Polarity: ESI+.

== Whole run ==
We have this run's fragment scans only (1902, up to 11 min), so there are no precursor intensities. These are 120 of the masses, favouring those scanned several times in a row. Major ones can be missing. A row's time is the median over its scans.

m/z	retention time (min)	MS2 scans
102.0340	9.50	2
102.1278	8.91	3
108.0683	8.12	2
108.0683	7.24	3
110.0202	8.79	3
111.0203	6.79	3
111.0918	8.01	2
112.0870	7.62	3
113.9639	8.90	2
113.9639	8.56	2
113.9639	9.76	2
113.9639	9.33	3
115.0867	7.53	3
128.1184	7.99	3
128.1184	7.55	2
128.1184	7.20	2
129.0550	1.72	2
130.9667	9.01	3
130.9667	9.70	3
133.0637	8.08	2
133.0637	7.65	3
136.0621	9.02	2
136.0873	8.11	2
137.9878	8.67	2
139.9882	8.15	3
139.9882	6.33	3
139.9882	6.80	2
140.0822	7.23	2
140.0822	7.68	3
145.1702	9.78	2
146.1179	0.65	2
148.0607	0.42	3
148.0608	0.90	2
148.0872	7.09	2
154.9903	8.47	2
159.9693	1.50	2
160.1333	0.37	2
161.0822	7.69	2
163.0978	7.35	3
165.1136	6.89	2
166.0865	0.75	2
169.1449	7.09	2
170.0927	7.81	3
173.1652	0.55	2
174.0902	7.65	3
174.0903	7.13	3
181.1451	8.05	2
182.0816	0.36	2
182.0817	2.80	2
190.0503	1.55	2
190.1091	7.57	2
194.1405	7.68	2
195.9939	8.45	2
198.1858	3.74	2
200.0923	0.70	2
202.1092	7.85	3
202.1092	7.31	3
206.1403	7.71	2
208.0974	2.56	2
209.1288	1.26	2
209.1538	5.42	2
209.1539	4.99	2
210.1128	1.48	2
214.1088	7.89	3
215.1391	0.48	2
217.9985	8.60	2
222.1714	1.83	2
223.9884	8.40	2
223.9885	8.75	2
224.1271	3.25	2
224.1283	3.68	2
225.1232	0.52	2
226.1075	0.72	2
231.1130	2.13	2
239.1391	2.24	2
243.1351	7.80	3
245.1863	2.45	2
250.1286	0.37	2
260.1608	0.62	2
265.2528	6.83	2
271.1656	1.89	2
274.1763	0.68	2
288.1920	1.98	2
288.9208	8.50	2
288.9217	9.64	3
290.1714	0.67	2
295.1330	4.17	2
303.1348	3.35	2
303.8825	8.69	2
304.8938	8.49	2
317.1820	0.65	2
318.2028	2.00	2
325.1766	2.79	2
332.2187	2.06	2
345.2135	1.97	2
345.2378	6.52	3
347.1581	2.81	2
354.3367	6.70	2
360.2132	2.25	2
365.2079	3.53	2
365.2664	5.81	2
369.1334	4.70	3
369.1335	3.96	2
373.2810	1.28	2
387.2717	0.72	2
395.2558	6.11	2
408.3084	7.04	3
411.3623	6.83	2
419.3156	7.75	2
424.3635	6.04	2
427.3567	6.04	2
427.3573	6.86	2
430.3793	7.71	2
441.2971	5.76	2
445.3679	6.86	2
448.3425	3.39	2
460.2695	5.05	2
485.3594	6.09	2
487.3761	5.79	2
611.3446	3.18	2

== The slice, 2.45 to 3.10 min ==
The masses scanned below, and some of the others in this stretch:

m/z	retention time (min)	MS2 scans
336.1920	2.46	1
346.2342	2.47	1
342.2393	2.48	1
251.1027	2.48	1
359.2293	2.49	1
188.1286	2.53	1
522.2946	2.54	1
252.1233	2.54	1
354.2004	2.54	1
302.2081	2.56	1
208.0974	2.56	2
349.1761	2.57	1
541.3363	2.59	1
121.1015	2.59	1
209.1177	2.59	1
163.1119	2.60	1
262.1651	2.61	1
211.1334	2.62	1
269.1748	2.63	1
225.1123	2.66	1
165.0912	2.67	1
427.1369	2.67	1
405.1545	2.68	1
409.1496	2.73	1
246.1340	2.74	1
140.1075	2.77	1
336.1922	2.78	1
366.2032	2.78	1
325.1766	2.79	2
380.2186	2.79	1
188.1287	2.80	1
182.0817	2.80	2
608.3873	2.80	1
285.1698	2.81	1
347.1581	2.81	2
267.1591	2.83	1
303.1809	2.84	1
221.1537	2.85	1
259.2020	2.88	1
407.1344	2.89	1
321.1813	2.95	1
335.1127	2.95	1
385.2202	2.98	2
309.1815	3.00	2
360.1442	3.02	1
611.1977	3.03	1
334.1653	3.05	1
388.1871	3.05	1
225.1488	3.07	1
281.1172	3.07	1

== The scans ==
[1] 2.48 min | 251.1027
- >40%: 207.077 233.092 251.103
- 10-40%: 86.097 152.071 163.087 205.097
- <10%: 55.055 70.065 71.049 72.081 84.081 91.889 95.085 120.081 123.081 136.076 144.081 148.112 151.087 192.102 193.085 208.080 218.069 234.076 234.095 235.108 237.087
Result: The ion is C12H15N2O4+. (p = 0.98).
Peak assignments: 55.055: C4H7+; 70.065: C4H8N+; 71.049: C4H7O+; 72.081: C4H10N+; 84.081: C5H10N+; 95.085: C7H11+; 120.081: C8H10N+; 123.081: C8H11O+; 136.076: C8H10NO+; 144.081: C10H10N+; 148.112: C10H14N+; 151.087: C8H11N2O+; 152.071: C8H10NO2+; 163.087: C9H11N2O+; 192.102: C11H14NO2+; 193.085: C11H13O3+; 205.097: C11H13N2O2+; 207.077: C10H11N2O3+; 233.092: C12H13N2O3+; 234.076: C12H12NO4+; 237.087: C11H13N2O4+; 251.103: C12H15N2O4+ (precursor)

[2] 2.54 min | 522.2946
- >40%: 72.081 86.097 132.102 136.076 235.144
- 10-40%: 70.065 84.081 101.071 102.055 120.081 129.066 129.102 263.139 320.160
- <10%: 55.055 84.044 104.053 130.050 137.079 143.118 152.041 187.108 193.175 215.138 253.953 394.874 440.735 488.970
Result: Tentative composition C25H40N5O7+. (p = 0.67).
Peak assignments: 55.055: C4H7+; 70.065: C4H8N+; 72.081: C4H10N+; 84.044: C4H6NO+; 84.081: C5H10N+; 86.097: C5H12N+; 101.071: C4H9N2O+; 102.055: C4H8NO2+; 120.081: C8H10N+; 129.066: C5H9N2O2+; 129.102: C6H13N2O+; 130.050: C5H8NO3+; 132.102: C6H14NO2+; 136.076: C8H10NO+; 143.118: C7H15N2O+; 187.108: C8H15N2O3+; 235.144: C13H19N2O2+; 263.139: C14H19N2O3+; 320.160: C16H22N3O4+

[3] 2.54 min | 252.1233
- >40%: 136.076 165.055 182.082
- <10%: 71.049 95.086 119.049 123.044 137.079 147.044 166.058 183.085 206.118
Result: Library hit: Tyr-C4:0; C13H17NO4; [M+H]+; C(Cc1ccc(O)cc1)(NC(=O)CCC)C(=O)O.
Peak assignments: 71.049: C4H7O+ from *C(=O)CCC; 119.049: C8H7O+; 123.044: C7H7O2+; 136.076: C8H10NO+ tyrosine immonium; 147.044: C9H7O2+; 165.055: C9H9O3+ from *C(Cc1ccc(O)cc1)C(=O)O; 182.082: C9H12NO3+ from *NC(Cc1ccc(O)cc1)C(=O)O; 206.118: C12H16NO2+

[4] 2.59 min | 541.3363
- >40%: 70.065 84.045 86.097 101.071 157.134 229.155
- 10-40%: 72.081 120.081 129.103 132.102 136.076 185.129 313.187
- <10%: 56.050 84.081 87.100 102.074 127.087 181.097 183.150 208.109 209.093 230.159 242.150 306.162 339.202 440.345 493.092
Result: Likely formula C25H44N6O7 ([M+H]+, ion C25H45N6O7+). (p = 0.95).
Peak assignments: 70.065: C4H8N+; 72.081: C4H10N+; 84.045: C4H6NO+; 84.081: C5H10N+; 86.097: C5H12N+; 101.071: C4H9N2O+; 120.081: C8H10N+; 129.103: C6H13N2O+; 132.102: C6H14NO2+; 136.076: C8H10NO+; 157.134: C8H17N2O+; 183.150: C10H19N2O+; 185.129: C9H17N2O2+; 209.093: C10H13N2O3+; 229.155: C11H21N2O3+; 242.150: C11H20N3O3+; 313.187: C14H25N4O4+; 339.202: C16H27N4O4+

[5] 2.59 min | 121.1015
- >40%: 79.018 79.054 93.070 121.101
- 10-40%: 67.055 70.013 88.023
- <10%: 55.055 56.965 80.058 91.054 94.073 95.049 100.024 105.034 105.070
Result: The ion is C9H13+. (p = 0.93).
Peak assignments: 55.055: C4H7+; 67.055: C5H7+; 79.054: C6H7+; 91.054: C7H7+; 93.070: C7H9+; 105.070: C8H9+; 121.101: C9H13+ (precursor)

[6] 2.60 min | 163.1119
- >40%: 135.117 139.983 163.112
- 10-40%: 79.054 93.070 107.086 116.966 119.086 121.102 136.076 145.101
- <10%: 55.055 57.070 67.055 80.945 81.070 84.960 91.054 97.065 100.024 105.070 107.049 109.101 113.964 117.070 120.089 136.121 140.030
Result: The ion is C11H15O+. (p = 1.00).
Peak assignments: 55.055: C4H7+; 57.070: C4H9+; 67.055: C5H7+; 79.054: C6H7+; 81.070: C6H9+; 91.054: C7H7+; 93.070: C7H9+; 97.065: C6H9O+; 105.070: C8H9+; 107.049: C7H7O+; 107.086: C8H11+; 109.101: C8H13+; 117.070: C9H9+; 119.086: C9H11+; 121.102: C9H13+; 135.117: C10H15+; 145.101: C11H13+; 163.112: C11H15O+ (precursor)

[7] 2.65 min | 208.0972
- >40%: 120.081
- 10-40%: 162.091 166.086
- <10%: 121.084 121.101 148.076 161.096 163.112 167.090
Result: Neutral formula C11H13NO3 ([M+H]+); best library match N-acetylphenylalanine, SMILES CC(=O)NC(Cc1ccccc1)C(=O)O.
Peak assignments: 120.081: C8H10N+ phenylalanine immonium; 162.091: C10H12NO+; 166.086: C9H12NO2+

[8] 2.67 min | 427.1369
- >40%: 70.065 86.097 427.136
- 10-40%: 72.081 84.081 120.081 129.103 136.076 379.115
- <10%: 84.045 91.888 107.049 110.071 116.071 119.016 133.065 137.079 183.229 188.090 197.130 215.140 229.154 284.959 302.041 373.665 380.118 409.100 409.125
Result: Ranked ion formulas (unconfirmed): C19H19N6O6+ 0.10. Low-mass fragments fit 136.076 C8H10NO+, 129.103 C6H13N2O+, 120.081 C8H10N+, 116.071 C5H10NO2+, 110.071 C5H8N3+, 107.049 C7H7O+, 86.097 C5H12N+, 84.081 C5H10N+, 84.045 C4H6NO+, 72.081 C4H10N+, 70.065 C4H8N+. Often a marker: 136.076 (tyrosine immonium), 120.081 (phenylalanine immonium), 110.071 (histidine immonium); isomers are possible.

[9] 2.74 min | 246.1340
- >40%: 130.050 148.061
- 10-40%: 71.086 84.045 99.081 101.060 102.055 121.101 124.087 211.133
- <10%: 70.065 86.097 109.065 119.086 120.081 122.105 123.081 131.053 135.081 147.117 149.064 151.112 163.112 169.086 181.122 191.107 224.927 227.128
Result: Likely formula C11H19NO5 ([M+H]+, ion C11H20NO5+). (p = 0.94).
Peak assignments: 71.086: C5H11+; 84.045: C4H6NO+; 86.097: C5H12N+; 99.081: C6H11O+; 101.060: C5H9O2+; 102.055: C4H8NO2+; 109.065: C7H9O+; 119.086: C9H11+; 121.101: C9H13+; 123.081: C8H11O+; 130.050: C5H8NO3+; 148.061: C5H10NO4+; 151.112: C10H15O+; 169.086: C9H13O3+

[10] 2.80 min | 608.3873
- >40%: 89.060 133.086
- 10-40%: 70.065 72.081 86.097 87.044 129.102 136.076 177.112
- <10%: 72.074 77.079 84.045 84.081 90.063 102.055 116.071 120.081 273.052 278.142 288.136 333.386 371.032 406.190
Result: The ion is C26H58NO14+. (p = 1.00).
Peak assignments: 87.044: C4H7O2+; 89.060: C4H9O2+; 133.086: C6H13O3+; 177.112: C8H17O4+

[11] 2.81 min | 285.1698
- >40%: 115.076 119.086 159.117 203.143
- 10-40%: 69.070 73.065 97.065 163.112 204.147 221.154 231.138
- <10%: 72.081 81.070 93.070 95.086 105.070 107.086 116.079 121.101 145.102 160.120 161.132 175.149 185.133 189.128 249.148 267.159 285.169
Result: The ion is C15H25O5+. (p = 0.99).
Peak assignments: 69.070: C5H9+; 73.065: C4H9O+; 81.070: C6H9+; 93.070: C7H9+; 95.086: C7H11+; 97.065: C6H9O+; 107.086: C8H11+; 115.076: C6H11O2+; 119.086: C9H11+; 121.101: C9H13+; 145.102: C11H13+; 159.117: C12H15+; 161.132: C12H17+; 163.112: C11H15O+; 175.149: C13H19+; 185.133: C14H17+; 189.128: C13H17O+; 203.143: C14H19O+; 221.154: C14H21O2+; 231.138: C15H19O2+; 249.148: C15H21O3+; 267.159: C15H23O4+; 285.169: C15H25O5+ (precursor)

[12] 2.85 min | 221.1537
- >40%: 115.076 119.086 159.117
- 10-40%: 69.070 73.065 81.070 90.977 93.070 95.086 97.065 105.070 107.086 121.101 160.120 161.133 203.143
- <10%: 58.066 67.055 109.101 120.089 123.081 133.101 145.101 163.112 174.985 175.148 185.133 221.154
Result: The ion is C14H21O2+. (p = 1.00).
Peak assignments: 67.055: C5H7+; 69.070: C5H9+; 73.065: C4H9O+; 81.070: C6H9+; 93.070: C7H9+; 95.086: C7H11+; 97.065: C6H9O+; 105.070: C8H9+; 107.086: C8H11+; 109.101: C8H13+; 115.076: C6H11O2+; 119.086: C9H11+; 121.101: C9H13+; 123.081: C8H11O+; 133.101: C10H13+; 145.101: C11H13+; 159.117: C12H15+; 161.133: C12H17+; 163.112: C11H15O+; 175.148: C13H19+; 185.133: C14H17+; 203.143: C14H19O+; 221.154: C14H21O2+ (precursor)

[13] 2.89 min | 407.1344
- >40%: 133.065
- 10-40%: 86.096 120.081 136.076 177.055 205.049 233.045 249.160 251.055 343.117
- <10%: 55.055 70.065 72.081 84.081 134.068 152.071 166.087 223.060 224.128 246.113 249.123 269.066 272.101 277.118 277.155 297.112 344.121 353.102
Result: Low-mass fragments fit 136.076 C8H10NO+, 120.081 C8H10N+, 86.096 C5H12N+, 72.081 C4H10N+, 70.065 C4H8N+. Often a marker: 136.076 (tyrosine immonium), 120.081 (phenylalanine immonium), 86.096 (leucine or isoleucine immonium); isomers are possible.

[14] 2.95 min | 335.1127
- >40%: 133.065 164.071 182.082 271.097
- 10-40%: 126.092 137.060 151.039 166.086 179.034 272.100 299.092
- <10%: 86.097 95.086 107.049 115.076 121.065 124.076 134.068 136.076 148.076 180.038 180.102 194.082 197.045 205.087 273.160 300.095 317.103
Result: Tentative composition C17H19O7+. (p = 0.63).
Peak assignments: 107.049: C7H7O+; 121.065: C8H9O+; 133.065: C9H9O+; 137.060: C8H9O2+; 151.039: C8H7O3+; 179.034: C9H7O4+; 197.045: C9H9O5+; 271.097: C16H15O4+; 299.092: C17H15O5+; 317.103: C17H17O6+

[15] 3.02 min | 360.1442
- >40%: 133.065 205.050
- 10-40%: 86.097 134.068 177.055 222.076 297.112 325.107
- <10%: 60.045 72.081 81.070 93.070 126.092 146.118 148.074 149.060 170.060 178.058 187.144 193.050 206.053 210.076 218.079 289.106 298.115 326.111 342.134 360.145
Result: The ion is C19H22NO6+. (p = 0.92).
Peak assignments: 133.065: C9H9O+; 170.060: C11H8NO+; 177.055: C10H9O3+; 193.050: C10H9O4+; 205.050: C11H9O4+; 222.076: C11H12NO4+; 297.112: C18H17O4+; 325.107: C19H17O5+; 342.134: C19H20NO5+; 360.145: C19H22NO6+ (precursor)

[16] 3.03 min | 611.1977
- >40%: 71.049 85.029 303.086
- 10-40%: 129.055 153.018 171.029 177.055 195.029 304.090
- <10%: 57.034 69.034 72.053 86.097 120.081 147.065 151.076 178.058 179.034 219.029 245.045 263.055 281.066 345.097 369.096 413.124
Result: Neohesperidin, COc1ccc(C2CC(=O)c3c(O)cc(OC4OC(CO)C(O)C(O)C4OC4OC(C)C(O)C(O)C4O)cc3O2)cc1O or a close isomer (C28H34O15, [M+H]+). (p = 0.98). Likely class: Flavonoids.
Peak assignments: 57.034: C3H5O+; 71.049: C4H7O+; 85.029: C4H5O2+; 129.055: C6H9O3+; 153.018: C7H5O4+; 171.029: C7H7O5+; 177.055: C10H9O3+; 179.034: C9H7O4+; 195.029: C9H7O5+; 219.029: C11H7O5+; 245.045: C13H9O5+; 263.055: C13H11O6+; 303.086: C16H15O6+

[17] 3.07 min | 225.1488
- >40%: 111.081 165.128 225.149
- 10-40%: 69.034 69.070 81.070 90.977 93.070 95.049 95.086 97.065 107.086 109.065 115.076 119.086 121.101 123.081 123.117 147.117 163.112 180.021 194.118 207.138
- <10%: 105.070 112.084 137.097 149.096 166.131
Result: The ion is C13H21O3+. (p = 0.99).
Peak assignments: 69.034: C4H5O+; 69.070: C5H9+; 81.070: C6H9+; 93.070: C7H9+; 95.049: C6H7O+; 95.086: C7H11+; 97.065: C6H9O+; 105.070: C8H9+; 107.086: C8H11+; 109.065: C7H9O+; 111.081: C7H11O+; 115.076: C6H11O2+; 119.086: C9H11+; 121.101: C9H13+; 123.081: C8H11O+; 123.117: C9H15+; 137.097: C9H13O+; 147.117: C11H15+; 149.096: C10H13O+; 163.112: C11H15O+; 165.128: C11H17O+; 207.138: C13H19O2+; 225.149: C13H21O3+ (precursor)

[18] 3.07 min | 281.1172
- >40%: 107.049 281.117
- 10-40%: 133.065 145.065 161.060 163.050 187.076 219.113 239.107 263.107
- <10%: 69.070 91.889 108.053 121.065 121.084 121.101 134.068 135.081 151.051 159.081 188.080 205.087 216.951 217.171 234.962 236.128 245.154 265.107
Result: The ion is C18H17O3+. (p = 1.00).
Peak assignments: 69.070: C5H9+; 107.049: C7H7O+; 121.065: C8H9O+; 133.065: C9H9O+; 135.081: C9H11O+; 145.065: C10H9O+; 159.081: C11H11O+; 161.060: C10H9O2+; 187.076: C12H11O2+; 205.087: C12H13O3+; 239.107: C16H15O2+; 263.107: C18H15O2+; 281.117: C18H17O3+ (precursor)

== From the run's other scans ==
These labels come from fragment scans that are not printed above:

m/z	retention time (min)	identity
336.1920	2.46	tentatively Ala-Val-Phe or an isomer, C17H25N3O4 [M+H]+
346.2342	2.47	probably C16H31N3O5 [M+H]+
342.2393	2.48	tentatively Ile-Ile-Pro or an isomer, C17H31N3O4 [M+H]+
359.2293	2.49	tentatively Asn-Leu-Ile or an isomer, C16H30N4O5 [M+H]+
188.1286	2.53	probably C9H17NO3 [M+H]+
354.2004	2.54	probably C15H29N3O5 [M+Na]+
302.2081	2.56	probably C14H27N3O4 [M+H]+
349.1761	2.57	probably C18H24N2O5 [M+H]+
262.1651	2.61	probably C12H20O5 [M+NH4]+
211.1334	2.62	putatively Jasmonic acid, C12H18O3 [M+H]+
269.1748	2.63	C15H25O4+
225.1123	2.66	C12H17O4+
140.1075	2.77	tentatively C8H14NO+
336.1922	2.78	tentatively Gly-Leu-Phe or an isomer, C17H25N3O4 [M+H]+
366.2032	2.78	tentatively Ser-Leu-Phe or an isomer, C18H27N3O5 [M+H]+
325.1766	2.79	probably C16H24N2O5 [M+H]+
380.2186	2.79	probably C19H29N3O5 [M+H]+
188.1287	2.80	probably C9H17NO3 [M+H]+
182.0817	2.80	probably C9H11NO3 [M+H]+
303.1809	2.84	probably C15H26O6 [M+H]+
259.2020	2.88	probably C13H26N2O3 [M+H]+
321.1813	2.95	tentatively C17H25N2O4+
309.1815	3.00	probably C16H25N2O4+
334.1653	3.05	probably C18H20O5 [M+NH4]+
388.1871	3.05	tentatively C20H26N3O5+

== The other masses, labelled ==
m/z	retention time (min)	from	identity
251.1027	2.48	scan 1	C12H15N2O4+
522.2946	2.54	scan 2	tentatively C25H40N5O7+
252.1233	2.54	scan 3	putatively Tyr-C4:0, C13H17NO4 [M+H]+
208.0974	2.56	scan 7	putatively N-acetylphenylalanine, C11H13NO3 [M+H]+
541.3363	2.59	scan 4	probably C25H44N6O7 [M+H]+
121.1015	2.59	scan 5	C9H13+
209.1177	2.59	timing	probably [M+H-2H2O]+ of the molecule that gives 262.1651 (C12H20O5)
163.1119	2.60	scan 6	C11H15O+
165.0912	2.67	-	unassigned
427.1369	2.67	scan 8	unassigned
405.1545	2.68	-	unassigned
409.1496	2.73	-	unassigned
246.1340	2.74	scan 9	probably C11H19NO5 [M+H]+
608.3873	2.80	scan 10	C26H58NO14+
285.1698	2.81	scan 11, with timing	probably [M+H-H2O]+ of the molecule that gives 303.1809 (C15H26O6)
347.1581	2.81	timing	probably [M+Na]+ of the molecule that gives 325.1766 (C16H24N2O5)
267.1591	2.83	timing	probably [M+H-2H2O]+ of the molecule that gives 303.1809 (C15H26O6)
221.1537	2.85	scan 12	C14H21O2+
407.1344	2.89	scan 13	unassigned
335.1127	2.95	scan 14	tentatively C17H19O7+
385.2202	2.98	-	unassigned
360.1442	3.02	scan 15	C19H22NO6+
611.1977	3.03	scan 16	Neohesperidin or an isomer, C28H34O15 [M+H]+
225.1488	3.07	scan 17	C13H21O3+
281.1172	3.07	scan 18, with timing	probably [M+H-2H2O]+ of the molecule that gives 334.1653 (C18H20O5)

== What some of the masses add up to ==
- At 2.61 min, 2 masses probably come from one molecule, C12H20O5: 262.1651 [M+NH4]+ and 209.1177 [M+H-2H2O]+.
- At 2.79 min, 2 masses probably come from one molecule, C16H24N2O5: 325.1766 [M+H]+ and 347.1581 [M+Na]+.
- At 2.84 min, 3 masses probably come from one molecule, C15H26O6: 303.1809 [M+H]+, 285.1698 [M+H-H2O]+ and 267.1591 [M+H-2H2O]+.
- At 3.05 min, 2 masses probably come from one molecule, C18H20O5: 334.1653 [M+NH4]+ and 281.1172 [M+H-2H2O]+.